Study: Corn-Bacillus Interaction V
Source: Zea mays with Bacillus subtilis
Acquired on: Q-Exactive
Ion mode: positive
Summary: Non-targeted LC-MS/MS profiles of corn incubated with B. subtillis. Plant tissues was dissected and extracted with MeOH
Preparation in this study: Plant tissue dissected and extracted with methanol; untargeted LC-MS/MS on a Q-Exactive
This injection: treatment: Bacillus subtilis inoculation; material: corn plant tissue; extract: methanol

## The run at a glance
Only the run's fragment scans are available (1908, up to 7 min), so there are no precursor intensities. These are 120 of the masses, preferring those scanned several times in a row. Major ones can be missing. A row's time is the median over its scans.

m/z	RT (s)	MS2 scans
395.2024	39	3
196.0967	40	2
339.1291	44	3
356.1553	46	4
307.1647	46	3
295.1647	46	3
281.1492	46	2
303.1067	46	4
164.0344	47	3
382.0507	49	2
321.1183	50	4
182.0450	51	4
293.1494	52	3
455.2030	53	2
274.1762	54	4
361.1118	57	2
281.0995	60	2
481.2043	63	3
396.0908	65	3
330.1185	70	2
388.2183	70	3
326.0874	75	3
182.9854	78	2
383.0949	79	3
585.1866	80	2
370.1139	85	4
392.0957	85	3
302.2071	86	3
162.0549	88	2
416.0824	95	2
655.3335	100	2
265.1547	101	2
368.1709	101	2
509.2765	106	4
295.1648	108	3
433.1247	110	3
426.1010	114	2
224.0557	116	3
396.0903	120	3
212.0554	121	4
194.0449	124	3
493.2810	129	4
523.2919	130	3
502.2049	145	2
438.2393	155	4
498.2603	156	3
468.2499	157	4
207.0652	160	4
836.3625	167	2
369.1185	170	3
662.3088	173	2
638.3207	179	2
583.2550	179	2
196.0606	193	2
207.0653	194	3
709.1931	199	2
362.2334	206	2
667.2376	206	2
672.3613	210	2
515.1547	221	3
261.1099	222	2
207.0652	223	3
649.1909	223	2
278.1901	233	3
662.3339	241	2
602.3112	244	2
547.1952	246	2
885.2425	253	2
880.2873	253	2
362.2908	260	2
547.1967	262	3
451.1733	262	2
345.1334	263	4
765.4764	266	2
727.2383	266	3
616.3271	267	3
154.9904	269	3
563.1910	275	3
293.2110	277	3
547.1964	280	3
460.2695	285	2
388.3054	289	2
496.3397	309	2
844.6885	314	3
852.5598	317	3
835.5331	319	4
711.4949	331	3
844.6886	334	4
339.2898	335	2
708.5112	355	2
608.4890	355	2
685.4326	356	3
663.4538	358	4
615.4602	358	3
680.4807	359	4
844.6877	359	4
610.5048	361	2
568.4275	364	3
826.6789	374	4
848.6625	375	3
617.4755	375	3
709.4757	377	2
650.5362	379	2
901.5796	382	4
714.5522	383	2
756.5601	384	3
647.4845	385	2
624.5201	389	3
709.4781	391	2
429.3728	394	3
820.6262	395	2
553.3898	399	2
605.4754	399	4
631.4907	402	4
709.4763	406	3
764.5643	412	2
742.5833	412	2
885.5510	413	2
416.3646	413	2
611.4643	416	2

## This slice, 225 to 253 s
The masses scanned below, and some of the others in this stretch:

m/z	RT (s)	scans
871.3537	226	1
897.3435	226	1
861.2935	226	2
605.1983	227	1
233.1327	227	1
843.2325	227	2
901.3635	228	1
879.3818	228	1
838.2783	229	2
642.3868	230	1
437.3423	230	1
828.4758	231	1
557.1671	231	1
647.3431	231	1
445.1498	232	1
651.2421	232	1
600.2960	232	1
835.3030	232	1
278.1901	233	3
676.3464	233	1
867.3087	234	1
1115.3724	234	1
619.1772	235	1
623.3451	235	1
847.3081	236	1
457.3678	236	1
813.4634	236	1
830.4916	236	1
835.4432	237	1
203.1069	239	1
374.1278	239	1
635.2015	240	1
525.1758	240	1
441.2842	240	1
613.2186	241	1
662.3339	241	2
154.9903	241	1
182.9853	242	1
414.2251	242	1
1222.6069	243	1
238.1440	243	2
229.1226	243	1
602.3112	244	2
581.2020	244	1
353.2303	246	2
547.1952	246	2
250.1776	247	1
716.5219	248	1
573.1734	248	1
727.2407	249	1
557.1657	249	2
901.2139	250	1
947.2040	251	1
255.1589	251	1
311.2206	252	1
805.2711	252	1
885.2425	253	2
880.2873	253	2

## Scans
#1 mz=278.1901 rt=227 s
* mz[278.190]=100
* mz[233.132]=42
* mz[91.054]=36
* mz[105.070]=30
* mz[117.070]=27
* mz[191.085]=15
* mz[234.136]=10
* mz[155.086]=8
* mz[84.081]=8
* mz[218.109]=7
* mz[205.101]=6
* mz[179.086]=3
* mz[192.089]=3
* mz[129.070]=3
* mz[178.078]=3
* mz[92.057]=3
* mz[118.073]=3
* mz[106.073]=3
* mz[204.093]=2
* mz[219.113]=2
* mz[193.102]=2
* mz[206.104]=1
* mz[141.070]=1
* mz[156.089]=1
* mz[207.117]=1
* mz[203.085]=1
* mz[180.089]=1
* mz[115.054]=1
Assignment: Amitriptyline, C20H23N, [M+H]+, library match (level 2). SMILES CN(C)CCC=C1c2ccccc2CCc2ccccc21. Class: Benzenoids / Dibenzocycloheptenes.
Peaks: m/z 84.081 C5H10N+ | m/z 91.054 C7H7+ benzyl/tropylium | m/z 105.070 C8H9+ | m/z 115.054 C9H7+ | m/z 117.070 C9H9+ | m/z 129.070 C10H9+ | m/z 141.070 C11H9+ | m/z 155.086 C12H11+ | m/z 179.086 C14H11+ (C6H13N lost) | m/z 191.085 C15H11+ (C5H13N lost) | m/z 193.102 C15H13+ (C5H11N lost) | m/z 205.101 C16H13+ (*C=C1c2ccccc2CCc2ccccc21) | m/z 207.117 C16H15+ (*C=C1c2ccccc2CCc2ccccc21) | m/z 218.109 C17H14+• | m/z 233.132 C18H17+ (C2H7N lost) | m/z 278.190 precursor

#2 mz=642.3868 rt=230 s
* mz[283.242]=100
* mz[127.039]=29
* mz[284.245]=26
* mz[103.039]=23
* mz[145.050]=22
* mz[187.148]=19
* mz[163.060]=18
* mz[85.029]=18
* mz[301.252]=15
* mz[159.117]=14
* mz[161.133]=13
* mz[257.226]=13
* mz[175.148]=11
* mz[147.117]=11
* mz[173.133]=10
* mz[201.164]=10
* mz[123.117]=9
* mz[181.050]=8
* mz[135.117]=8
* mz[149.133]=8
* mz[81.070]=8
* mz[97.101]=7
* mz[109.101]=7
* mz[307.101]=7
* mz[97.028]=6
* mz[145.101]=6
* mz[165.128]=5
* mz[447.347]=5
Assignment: Ion C33H56NO11+, likely [M+NH4]+ of C33H52O11; structure open. Class: Steroids and steroid derivatives.
Peaks: m/z 81.070 C6H9+ | m/z 85.029 C4H5O2+ | m/z 97.028 C5H5O2+ | m/z 97.101 C7H13+ | m/z 103.039 C4H7O3+ | m/z 109.101 C8H13+ | m/z 123.117 C9H15+ | m/z 127.039 C6H7O3+ | m/z 135.117 C10H15+ | m/z 145.050 C6H9O4+ | m/z 145.101 C11H13+ | m/z 147.117 C11H15+ | m/z 149.133 C11H17+ | m/z 159.117 C12H15+ | m/z 161.133 C12H17+ | m/z 163.060 C6H11O5+ | m/z 165.128 C11H17O+ | m/z 173.133 C13H17+ | m/z 175.148 C13H19+ | m/z 181.050 C9H9O4+ | m/z 187.148 C14H19+ | m/z 201.164 C15H21+ | m/z 257.226 C19H29+ | m/z 283.242 C21H31+ | m/z 301.252 C21H33O+ | m/z 307.101 C12H19O9+ | m/z 447.347 C28H47O4+

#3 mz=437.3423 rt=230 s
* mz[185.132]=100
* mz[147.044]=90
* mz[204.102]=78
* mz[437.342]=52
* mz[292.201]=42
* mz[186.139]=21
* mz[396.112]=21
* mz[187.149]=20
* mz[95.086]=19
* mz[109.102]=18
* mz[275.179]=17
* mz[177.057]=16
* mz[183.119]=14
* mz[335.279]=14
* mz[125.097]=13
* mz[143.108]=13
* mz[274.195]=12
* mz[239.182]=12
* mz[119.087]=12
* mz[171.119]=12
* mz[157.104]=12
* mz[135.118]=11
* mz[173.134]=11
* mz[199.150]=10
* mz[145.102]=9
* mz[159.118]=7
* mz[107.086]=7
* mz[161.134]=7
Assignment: Composition C30H45O2+; not identified further. This ion alone may not settle the call.

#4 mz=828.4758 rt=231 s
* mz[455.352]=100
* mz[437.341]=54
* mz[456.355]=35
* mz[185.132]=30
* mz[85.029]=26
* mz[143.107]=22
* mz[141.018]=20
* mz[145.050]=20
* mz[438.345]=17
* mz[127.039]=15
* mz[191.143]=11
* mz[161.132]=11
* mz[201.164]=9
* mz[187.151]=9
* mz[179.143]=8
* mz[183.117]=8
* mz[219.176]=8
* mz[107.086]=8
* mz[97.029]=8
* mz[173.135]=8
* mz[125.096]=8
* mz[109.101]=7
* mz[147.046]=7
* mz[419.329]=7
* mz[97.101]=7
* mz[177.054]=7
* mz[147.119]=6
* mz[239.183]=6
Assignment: Ion C42H70NO15+, likely [M+NH4]+ of C42H66O15; structure open.
Peaks: m/z 85.029 C4H5O2+ | m/z 97.101 C7H13+ | m/z 107.086 C8H11+ | m/z 109.101 C8H13+ | m/z 125.096 C8H13O+ | m/z 127.039 C6H7O3+ | m/z 141.018 C6H5O4+ | m/z 143.107 C8H15O2+ | m/z 145.050 C6H9O4+ | m/z 161.132 C12H17+ | m/z 177.054 C10H9O3+ | m/z 179.143 C12H19O+ | m/z 183.117 C14H15+ | m/z 185.132 C14H17+ | m/z 191.143 C13H19O+ | m/z 201.164 C15H21+ | m/z 419.329 C30H43O+ | m/z 437.341 C30H45O2+ | m/z 455.352 C30H47O3+

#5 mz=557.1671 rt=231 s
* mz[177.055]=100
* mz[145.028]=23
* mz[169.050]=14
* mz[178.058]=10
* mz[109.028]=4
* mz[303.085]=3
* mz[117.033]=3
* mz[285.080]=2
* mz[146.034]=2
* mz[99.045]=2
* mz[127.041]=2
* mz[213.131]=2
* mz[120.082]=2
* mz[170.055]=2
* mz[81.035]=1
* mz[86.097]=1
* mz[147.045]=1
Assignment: Composition C28H29O12+; not identified further. Class: Cinnamic acids and derivatives.
Peaks: m/z 145.028 C9H5O2+ | m/z 169.050 C8H9O4+ | m/z 177.055 C10H9O3+

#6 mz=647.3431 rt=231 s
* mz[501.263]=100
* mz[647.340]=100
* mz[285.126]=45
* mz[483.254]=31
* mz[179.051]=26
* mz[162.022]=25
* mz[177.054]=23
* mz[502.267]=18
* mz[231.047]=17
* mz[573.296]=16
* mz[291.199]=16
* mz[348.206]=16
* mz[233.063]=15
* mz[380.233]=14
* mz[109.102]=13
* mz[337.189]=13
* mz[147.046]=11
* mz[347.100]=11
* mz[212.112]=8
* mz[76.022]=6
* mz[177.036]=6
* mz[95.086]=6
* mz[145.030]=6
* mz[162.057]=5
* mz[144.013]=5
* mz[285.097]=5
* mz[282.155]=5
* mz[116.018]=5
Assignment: Elutes with scan 2, and together they fit one molecule, C33H52O11, as [M+NH4]+ there and [M+Na]+ here. That would make the ion C33H52NaO11+.
Peaks: m/z 95.086 C7H11+ | m/z 177.054 C10H9O3+ | m/z 231.047 C7H12NaO7+ | m/z 233.063 C7H14NaO7+ | m/z 285.097 C13H17O7+ | m/z 348.206 C22H29NaO2+• | m/z 380.233 C23H33NaO3+• | m/z 647.340 precursor

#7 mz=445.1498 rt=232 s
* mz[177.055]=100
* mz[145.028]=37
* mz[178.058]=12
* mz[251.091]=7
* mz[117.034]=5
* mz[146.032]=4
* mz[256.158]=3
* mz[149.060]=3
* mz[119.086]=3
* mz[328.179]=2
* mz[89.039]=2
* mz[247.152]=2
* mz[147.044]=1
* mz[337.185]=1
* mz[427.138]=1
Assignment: [M+H]+ of C23H24O9; best candidate, uncertain: Diferuloyl glycerol, COc1cc(C=CC(=O)OCC(O)COC(=O)C=Cc2ccc(O)c(OC)c2)ccc1O. Class: Cinnamic acids and derivatives.
Structure candidates for C23H24O9 [M+H]+, most likely first: Diferuloyl glycerol, COc1cc(C=CC(=O)OCC(O)COC(=O)C=Cc2ccc(O)c(OC)c2)ccc1O, p=0.61 | 1,2-diferuloyl-glycerol, COc1cc(C=CC(=O)OCC(CO)OC(=O)C=Cc2ccc(O)c(OC)c2)ccc1O, p=0.26 | not listed, p=0.13
Peaks: m/z 117.034 C8H5O+ | m/z 145.028 C9H5O2+ | m/z 177.055 C10H9O3+ | m/z 251.091 C13H15O5+

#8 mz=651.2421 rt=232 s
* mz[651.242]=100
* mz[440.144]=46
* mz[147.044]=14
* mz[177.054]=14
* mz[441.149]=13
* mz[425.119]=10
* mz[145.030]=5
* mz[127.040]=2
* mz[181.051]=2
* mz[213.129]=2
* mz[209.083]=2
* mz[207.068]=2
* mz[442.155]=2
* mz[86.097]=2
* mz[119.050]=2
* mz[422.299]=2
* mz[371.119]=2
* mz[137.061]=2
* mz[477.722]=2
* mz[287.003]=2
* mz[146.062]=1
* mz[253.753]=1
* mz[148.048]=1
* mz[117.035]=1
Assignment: [M+Na]+ of C33H40O12; a weak lead is COc1cc(C(OC)C(CO)Oc2c(OC)cc(C3OCC4C(c5cc(OC)c(O)c(OC)c5)OCC34)cc2OC)ccc1O or something close to it. Class: Furanoid lignans.
Structure candidates for C33H40O12 [M+Na]+, most likely first: COc1cc(C(OC)C(CO)Oc2c(OC)cc(C3OCC4C(c5cc(OC)c(O)c(OC)c5)OCC34)cc2OC)ccc1O, p=0.27 | COc1cc(C(O)C(C)Oc2c(OC)cc(C3OCC4C(c5cc(OC)c(O)c(OC)c5)OCC34)cc2OC)cc(OC)c1O (in silico), p=0.04 | not listed, p=0.69
Peaks: m/z 127.040 C6H7O3+ | m/z 147.044 C9H7O2+ | m/z 177.054 C10H9O3+ | m/z 425.119 C21H22NaO8+ | m/z 651.242 precursor

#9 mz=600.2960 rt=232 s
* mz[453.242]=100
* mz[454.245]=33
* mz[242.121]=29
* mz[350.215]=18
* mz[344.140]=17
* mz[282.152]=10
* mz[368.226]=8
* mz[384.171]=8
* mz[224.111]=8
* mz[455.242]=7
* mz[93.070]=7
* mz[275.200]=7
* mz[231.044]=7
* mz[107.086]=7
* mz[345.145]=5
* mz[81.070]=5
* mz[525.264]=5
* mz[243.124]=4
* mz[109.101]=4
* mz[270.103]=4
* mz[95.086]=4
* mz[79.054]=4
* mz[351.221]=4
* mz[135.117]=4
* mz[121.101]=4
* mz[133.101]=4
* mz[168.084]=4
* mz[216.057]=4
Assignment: Ion formula probably C28H46N3O9S+. This ion alone may not settle the call.
Peaks: m/z 79.054 C6H7+ | m/z 81.070 C6H9+ | m/z 93.070 C7H9+ | m/z 95.086 C7H11+ | m/z 107.086 C8H11+ | m/z 109.101 C8H13+ | m/z 224.111 C12H18NOS+ | m/z 242.121 C12H20NO2S+ | m/z 270.103 C18H12N3+ | m/z 275.200 C18H27O2+ | m/z 282.152 C15H24NO2S+ | m/z 344.140 C15H24N2O5S+• | m/z 350.215 C20H32NO2S+ | m/z 351.221 C17H35O5S+ | m/z 368.226 C20H34NO3S+ | m/z 453.242 C23H37N2O5S+ | m/z 525.264 C26H41N2O7S+ (C2H5NO2 lost)

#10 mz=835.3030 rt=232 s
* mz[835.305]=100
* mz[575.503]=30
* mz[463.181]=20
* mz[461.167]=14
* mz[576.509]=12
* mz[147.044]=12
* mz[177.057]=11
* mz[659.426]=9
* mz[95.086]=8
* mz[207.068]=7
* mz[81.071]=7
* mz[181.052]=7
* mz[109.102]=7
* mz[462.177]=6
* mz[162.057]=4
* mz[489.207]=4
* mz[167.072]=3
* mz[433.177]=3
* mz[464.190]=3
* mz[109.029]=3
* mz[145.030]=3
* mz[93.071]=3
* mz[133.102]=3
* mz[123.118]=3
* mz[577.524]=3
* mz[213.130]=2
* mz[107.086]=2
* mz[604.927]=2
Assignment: By mass alone: 109.029 C6H5O2+, 107.086 C8H11+, 95.086 C7H11+, 93.071 C7H9+, 81.071 C6H9+.

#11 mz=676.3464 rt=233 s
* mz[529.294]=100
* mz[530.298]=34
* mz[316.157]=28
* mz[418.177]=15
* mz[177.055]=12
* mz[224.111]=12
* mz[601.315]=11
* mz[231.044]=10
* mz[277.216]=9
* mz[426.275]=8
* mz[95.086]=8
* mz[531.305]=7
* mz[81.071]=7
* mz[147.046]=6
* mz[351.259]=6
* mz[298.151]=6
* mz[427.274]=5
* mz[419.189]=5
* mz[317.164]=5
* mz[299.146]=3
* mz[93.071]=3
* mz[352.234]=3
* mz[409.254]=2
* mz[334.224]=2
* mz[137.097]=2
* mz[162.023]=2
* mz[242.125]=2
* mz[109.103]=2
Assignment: Precursor loses C2H5NO2 to 601.315. By mass alone: 95.086 C7H11+, 81.071 C6H9+.

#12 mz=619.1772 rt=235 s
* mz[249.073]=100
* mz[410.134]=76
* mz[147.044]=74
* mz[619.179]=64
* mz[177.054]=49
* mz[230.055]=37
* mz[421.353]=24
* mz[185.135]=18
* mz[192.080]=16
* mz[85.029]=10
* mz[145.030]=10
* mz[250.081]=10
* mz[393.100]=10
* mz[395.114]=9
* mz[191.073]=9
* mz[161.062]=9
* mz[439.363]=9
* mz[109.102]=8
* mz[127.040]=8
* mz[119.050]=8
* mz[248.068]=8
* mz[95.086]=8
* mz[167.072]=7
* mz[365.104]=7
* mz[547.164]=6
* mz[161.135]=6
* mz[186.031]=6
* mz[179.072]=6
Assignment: By mass alone: 95.086 C7H11+, 85.029 C4H5O2+.

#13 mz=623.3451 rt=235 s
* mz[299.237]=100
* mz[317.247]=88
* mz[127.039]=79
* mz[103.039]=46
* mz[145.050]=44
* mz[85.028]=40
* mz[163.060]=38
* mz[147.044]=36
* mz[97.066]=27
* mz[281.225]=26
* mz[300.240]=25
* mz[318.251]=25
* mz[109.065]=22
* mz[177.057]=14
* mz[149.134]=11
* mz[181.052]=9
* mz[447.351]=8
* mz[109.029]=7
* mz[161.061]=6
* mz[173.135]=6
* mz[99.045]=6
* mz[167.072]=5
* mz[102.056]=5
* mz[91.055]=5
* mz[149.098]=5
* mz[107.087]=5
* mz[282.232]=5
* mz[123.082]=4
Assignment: Ion formula probably C33H51O11+.
Peaks: m/z 85.028 C4H5O2+ | m/z 91.055 C7H7+ | m/z 99.045 C5H7O2+ | m/z 103.039 C4H7O3+ | m/z 109.029 C6H5O2+ | m/z 109.065 C7H9O+ | m/z 127.039 C6H7O3+ | m/z 145.050 C6H9O4+ | m/z 147.044 C9H7O2+ | m/z 163.060 C6H11O5+ | m/z 281.225 C21H29+ | m/z 299.237 C21H31O+ | m/z 317.247 C21H33O2+

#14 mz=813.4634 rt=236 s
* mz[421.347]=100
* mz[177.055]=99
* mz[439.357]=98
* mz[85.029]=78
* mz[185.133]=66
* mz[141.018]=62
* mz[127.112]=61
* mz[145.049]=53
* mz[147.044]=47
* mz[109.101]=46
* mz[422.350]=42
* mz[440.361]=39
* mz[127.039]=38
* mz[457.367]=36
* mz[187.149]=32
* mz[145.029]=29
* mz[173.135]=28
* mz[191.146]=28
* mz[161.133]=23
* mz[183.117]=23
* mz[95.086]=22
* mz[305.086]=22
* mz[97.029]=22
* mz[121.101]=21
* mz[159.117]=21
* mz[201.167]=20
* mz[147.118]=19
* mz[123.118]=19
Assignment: Ion C42H69O15+, likely [M+H]+ of C42H68O15; structure open. Class: Steroids and steroid derivatives.
Peaks: m/z 85.029 C4H5O2+ | m/z 95.086 C7H11+ | m/z 97.029 C5H5O2+ | m/z 109.101 C8H13+ | m/z 121.101 C9H13+ | m/z 127.039 C6H7O3+ | m/z 127.112 C8H15O+ | m/z 141.018 C6H5O4+ | m/z 145.029 C9H5O2+ | m/z 145.049 C6H9O4+ | m/z 147.044 C9H7O2+ | m/z 159.117 C12H15+ | m/z 161.133 C12H17+ | m/z 177.055 C10H9O3+ | m/z 183.117 C14H15+ | m/z 185.133 C14H17+ | m/z 187.149 C14H19+ | m/z 305.086 C12H17O9+ | m/z 421.347 C30H45O+ | m/z 439.357 C30H47O2+ | m/z 457.367 C30H49O3+

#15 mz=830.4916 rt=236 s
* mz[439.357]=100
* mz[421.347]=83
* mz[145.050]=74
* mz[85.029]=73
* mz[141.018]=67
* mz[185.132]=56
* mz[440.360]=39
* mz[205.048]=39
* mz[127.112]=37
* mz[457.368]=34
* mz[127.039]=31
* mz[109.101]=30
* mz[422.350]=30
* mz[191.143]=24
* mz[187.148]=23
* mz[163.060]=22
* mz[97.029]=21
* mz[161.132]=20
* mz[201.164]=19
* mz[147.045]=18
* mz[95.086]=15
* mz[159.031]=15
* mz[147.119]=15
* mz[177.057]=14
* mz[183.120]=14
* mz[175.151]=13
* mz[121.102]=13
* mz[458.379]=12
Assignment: Comes out with scan 14, and the two masses fit one molecule, C42H68O15, as [M+H]+ there and [M+NH4]+ here. So this ion is probably C42H72NO15+.
Peaks: m/z 85.029 C4H5O2+ | m/z 95.086 C7H11+ | m/z 97.029 C5H5O2+ | m/z 109.101 C8H13+ | m/z 127.039 C6H7O3+ | m/z 127.112 C8H15O+ | m/z 141.018 C6H5O4+ | m/z 145.050 C6H9O4+ | m/z 147.045 C9H7O2+ | m/z 159.031 C9H5NO2+• | m/z 161.132 C12H17+ | m/z 163.060 C6H11O5+ | m/z 177.057 C13H7N+• | m/z 185.132 C14H17+ | m/z 187.148 C14H19+ | m/z 191.143 C13H19O+ | m/z 201.164 C15H21+ | m/z 421.347 C30H45O+ | m/z 439.357 C30H47O2+ | m/z 457.368 C30H49O3+

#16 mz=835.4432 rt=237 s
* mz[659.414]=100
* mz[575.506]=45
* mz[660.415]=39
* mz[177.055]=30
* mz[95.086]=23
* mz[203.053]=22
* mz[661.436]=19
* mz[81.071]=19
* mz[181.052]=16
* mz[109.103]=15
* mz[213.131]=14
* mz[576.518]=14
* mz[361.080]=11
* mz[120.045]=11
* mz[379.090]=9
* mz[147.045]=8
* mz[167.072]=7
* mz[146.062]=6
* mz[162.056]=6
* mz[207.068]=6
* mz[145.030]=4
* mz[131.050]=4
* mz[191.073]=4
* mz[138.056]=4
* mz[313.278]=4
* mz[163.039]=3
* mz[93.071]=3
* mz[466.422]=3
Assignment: Elutes with scan 14, and together they fit one molecule, C42H68O15, as [M+H]+ there and [M+Na]+ here. So this ion is probably C42H68NaO15+.
Peaks: m/z 81.071 C6H9+ | m/z 95.086 C7H11+ | m/z 131.050 C9H7O+ | m/z 147.045 C9H7O2+ | m/z 177.055 C10H9O3+ | m/z 203.053 C6H12NaO6+ | m/z 659.414 C36H60NaO9+

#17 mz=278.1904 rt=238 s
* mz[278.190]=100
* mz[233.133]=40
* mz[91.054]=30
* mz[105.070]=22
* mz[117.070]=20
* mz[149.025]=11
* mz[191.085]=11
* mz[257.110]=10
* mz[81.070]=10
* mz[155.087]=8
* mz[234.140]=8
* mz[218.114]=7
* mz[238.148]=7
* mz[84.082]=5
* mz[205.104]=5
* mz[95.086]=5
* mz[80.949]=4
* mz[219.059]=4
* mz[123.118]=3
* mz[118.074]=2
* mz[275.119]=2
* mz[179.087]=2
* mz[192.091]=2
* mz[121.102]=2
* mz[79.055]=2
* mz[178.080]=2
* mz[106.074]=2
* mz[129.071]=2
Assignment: Composition C20H24N+; not identified further. Class: Dibenzocycloheptenes.
Peaks: m/z 79.055 C6H7+ | m/z 81.070 C6H9+ | m/z 84.082 C5H10N+ | m/z 91.054 C7H7+ | m/z 95.086 C7H11+ | m/z 105.070 C8H9+ | m/z 117.070 C9H9+ | m/z 123.118 C9H15+ | m/z 129.071 C10H9+ | m/z 191.085 C15H11+ (C5H13N lost) | m/z 233.133 C18H17+ (C2H7N lost) | m/z 234.140 C18H18+• | m/z 278.190 precursor

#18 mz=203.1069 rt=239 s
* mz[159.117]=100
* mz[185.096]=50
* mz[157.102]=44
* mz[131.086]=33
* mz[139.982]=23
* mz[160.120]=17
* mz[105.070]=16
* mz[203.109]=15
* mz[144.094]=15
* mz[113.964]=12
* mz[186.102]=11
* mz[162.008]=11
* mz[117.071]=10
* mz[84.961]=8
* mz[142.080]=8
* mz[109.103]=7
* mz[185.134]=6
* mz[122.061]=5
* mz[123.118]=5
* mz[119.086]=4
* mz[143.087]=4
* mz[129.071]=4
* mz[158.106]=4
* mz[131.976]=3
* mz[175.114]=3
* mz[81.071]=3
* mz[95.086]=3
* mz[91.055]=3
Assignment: Composition C13H15O2+; not identified further.
Peaks: m/z 105.070 C8H9+ (C5H6O2 lost) | m/z 119.086 C9H11+ (C4H4O2 lost) | m/z 131.086 C10H11+ (C3H4O2 lost) | m/z 144.094 C11H12+• | m/z 157.102 C12H13+ (CH2O2 lost) | m/z 159.117 C12H15+ (CO2 lost) | m/z 185.096 C13H13O+ (H2O lost)

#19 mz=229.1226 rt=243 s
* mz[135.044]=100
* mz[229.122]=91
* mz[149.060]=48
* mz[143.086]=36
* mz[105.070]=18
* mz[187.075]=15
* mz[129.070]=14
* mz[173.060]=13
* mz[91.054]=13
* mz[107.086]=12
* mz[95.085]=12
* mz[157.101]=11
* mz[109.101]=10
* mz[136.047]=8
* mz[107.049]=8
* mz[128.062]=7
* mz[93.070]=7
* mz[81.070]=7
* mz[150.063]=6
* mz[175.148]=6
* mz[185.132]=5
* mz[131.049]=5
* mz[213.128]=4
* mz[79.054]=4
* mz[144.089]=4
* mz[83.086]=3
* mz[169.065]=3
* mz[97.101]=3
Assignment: Composition C15H17O2+; not identified further.
Peaks: m/z 79.054 C6H7+ | m/z 81.070 C6H9+ | m/z 91.054 C7H7+ | m/z 93.070 C7H9+ | m/z 95.085 C7H11+ | m/z 105.070 C8H9+ | m/z 107.049 C7H7O+ | m/z 107.086 C8H11+ | m/z 109.101 C8H13+ | m/z 129.070 C10H9+ | m/z 131.049 C9H7O+ (C6H10O lost) | m/z 135.044 C8H7O2+ (C7H10 lost) | m/z 143.086 C11H11+ (C4H6O2 lost) | m/z 149.060 C9H9O2+ (C6H8 lost) | m/z 157.101 C12H13+ (C3H4O2 lost) | m/z 173.060 C11H9O2+ (C4H8 lost) | m/z 185.132 C14H17+ (CO2 lost) | m/z 187.075 C12H11O2+ (C3H6 lost) | m/z 229.122 precursor

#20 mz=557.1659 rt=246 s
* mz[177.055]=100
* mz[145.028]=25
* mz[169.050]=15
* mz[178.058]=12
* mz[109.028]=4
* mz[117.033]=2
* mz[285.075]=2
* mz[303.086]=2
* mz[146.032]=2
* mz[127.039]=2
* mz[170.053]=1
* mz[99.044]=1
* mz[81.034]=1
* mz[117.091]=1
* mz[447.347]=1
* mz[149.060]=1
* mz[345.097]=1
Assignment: Composition C28H29O12+; not identified further. Class: Cinnamic acids and derivatives.
Peaks: m/z 145.028 C9H5O2+ | m/z 169.050 C8H9O4+ | m/z 177.055 C10H9O3+

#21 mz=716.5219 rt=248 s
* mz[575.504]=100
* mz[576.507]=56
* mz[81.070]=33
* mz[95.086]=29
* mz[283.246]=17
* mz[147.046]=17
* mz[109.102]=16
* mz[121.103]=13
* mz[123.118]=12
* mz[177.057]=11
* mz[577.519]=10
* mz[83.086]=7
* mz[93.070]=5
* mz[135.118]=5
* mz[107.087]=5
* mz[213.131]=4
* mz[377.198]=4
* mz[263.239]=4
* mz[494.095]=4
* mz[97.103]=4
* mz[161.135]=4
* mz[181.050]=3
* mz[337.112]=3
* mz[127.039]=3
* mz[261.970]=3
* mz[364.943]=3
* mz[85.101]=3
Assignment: [M+H]+ of PE 34:2, C39H74NO8P (rule-based lipid annotation).
Peaks: m/z 81.070 C6H9+ | m/z 83.086 C6H11+ | m/z 93.070 C7H9+ | m/z 95.086 C7H11+ | m/z 109.102 C8H13+ | m/z 177.057 C13H7N+• | m/z 575.504 C37H67O4+ | m/z 577.519 C37H69O4+

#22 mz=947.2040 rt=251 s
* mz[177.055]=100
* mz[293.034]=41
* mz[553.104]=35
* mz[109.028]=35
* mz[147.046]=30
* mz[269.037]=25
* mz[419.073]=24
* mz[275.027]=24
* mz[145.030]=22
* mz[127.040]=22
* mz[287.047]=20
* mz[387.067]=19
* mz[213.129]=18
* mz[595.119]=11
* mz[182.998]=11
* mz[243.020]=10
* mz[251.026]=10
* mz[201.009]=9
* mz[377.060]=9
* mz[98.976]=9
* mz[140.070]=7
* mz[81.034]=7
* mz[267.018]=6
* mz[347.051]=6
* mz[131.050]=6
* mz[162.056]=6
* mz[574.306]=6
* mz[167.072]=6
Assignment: By mass alone: 109.028 C6H5O2+, 81.034 C5H5O+.

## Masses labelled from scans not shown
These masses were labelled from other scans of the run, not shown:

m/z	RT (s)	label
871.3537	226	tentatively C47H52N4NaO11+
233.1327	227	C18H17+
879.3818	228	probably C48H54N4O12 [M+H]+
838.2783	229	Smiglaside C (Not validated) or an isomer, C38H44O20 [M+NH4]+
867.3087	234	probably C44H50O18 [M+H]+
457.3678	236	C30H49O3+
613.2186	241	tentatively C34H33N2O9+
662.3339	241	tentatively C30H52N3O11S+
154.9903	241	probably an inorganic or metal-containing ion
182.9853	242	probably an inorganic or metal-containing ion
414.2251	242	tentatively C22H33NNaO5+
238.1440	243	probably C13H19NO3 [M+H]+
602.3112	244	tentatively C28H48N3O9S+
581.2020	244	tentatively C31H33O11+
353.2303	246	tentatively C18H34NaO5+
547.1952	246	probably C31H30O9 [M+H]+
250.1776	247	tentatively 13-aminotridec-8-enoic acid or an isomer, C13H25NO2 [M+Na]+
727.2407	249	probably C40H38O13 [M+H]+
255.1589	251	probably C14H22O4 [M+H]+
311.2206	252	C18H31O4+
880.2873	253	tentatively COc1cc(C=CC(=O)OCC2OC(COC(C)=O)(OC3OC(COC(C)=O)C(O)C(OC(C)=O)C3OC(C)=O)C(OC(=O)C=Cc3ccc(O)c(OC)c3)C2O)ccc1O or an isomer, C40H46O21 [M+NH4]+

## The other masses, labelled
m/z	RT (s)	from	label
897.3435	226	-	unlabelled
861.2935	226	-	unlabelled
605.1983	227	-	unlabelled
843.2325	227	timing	probably [M+Na]+ of the molecule that gives 838.2783 (Smiglaside C (Not validated) or an isomer)
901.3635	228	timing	probably [M+Na]+ of the molecule that gives 879.3818 (C48H54N4O12)
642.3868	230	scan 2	probably C33H52O11 [M+NH4]+
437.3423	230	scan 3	probably C30H45O2+
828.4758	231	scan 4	probably C42H66O15 [M+NH4]+
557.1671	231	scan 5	C28H29O12+
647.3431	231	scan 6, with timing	probably [M+Na]+ of the molecule that gives 642.3868 (C33H52O11)
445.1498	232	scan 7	tentatively Diferuloyl glycerol, C23H24O9 [M+H]+
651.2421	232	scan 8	tentatively COc1cc(C(OC)C(CO)Oc2c(OC)cc(C3OCC4C(c5cc(OC)c(O)c(OC)c5)OCC34)cc2OC)ccc1O or an isomer, C33H40O12 [M+Na]+
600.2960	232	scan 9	tentatively C28H46N3O9S+
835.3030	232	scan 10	unlabelled
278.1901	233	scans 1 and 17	putatively Amitriptyline, C20H23N [M+H]+
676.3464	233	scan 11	unlabelled
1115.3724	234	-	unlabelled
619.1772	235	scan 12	unlabelled
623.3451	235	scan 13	tentatively C33H51O11+
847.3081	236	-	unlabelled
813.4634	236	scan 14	probably C42H68O15 [M+H]+
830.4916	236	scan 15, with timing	probably [M+NH4]+ of the molecule that gives 813.4634 (C42H68O15)
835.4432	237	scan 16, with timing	probably [M+Na]+ of the molecule that gives 813.4634 (C42H68O15)
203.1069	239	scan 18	C13H15O2+
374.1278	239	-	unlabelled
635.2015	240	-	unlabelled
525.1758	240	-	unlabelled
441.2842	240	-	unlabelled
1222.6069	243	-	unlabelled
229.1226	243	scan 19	C15H17O2+
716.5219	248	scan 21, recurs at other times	PE 34:2, C39H74NO8P [M+H]+ (perhaps background, or a peak's tail)
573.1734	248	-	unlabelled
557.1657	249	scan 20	C28H29O12+
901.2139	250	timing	probably [M+K]+ of the molecule that gives 880.2873 (C40H46O21)
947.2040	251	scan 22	unlabelled
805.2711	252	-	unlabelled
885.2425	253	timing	probably [M+Na]+ of the molecule that gives 880.2873 (C40H46O21)

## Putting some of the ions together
- At 228 s, 2 masses probably come from one molecule, C48H54N4O12: 879.3818 [M+H]+ and 901.3635 [M+Na]+.
- At 229 s, 2 masses probably come from one molecule, Smiglaside C (Not validated) or an isomer (C38H44O20): 838.2783 [M+NH4]+ and 843.2325 [M+Na]+.
- At 230 s, 2 masses probably come from one molecule, C33H52O11: 642.3868 [M+NH4]+ and 647.3431 [M+Na]+.
- At 236 s, 3 masses probably come from one molecule, C42H68O15: 813.4634 [M+H]+, 835.4432 [M+Na]+ and 830.4916 [M+NH4]+.
- At 253 s, 3 masses probably come from one molecule, tentatively COc1cc(C=CC(=O)OCC2OC(COC(C)=O)(OC3OC(COC(C)=O)C(O)C(OC(C)=O)C3OC(C)=O)C(OC(=O)C=Cc3ccc(O)c(OC)c3)C2O)ccc1O or an isomer (C40H46O21): 880.2873 [M+NH4]+, 885.2425 [M+Na]+ and 901.2139 [M+K]+.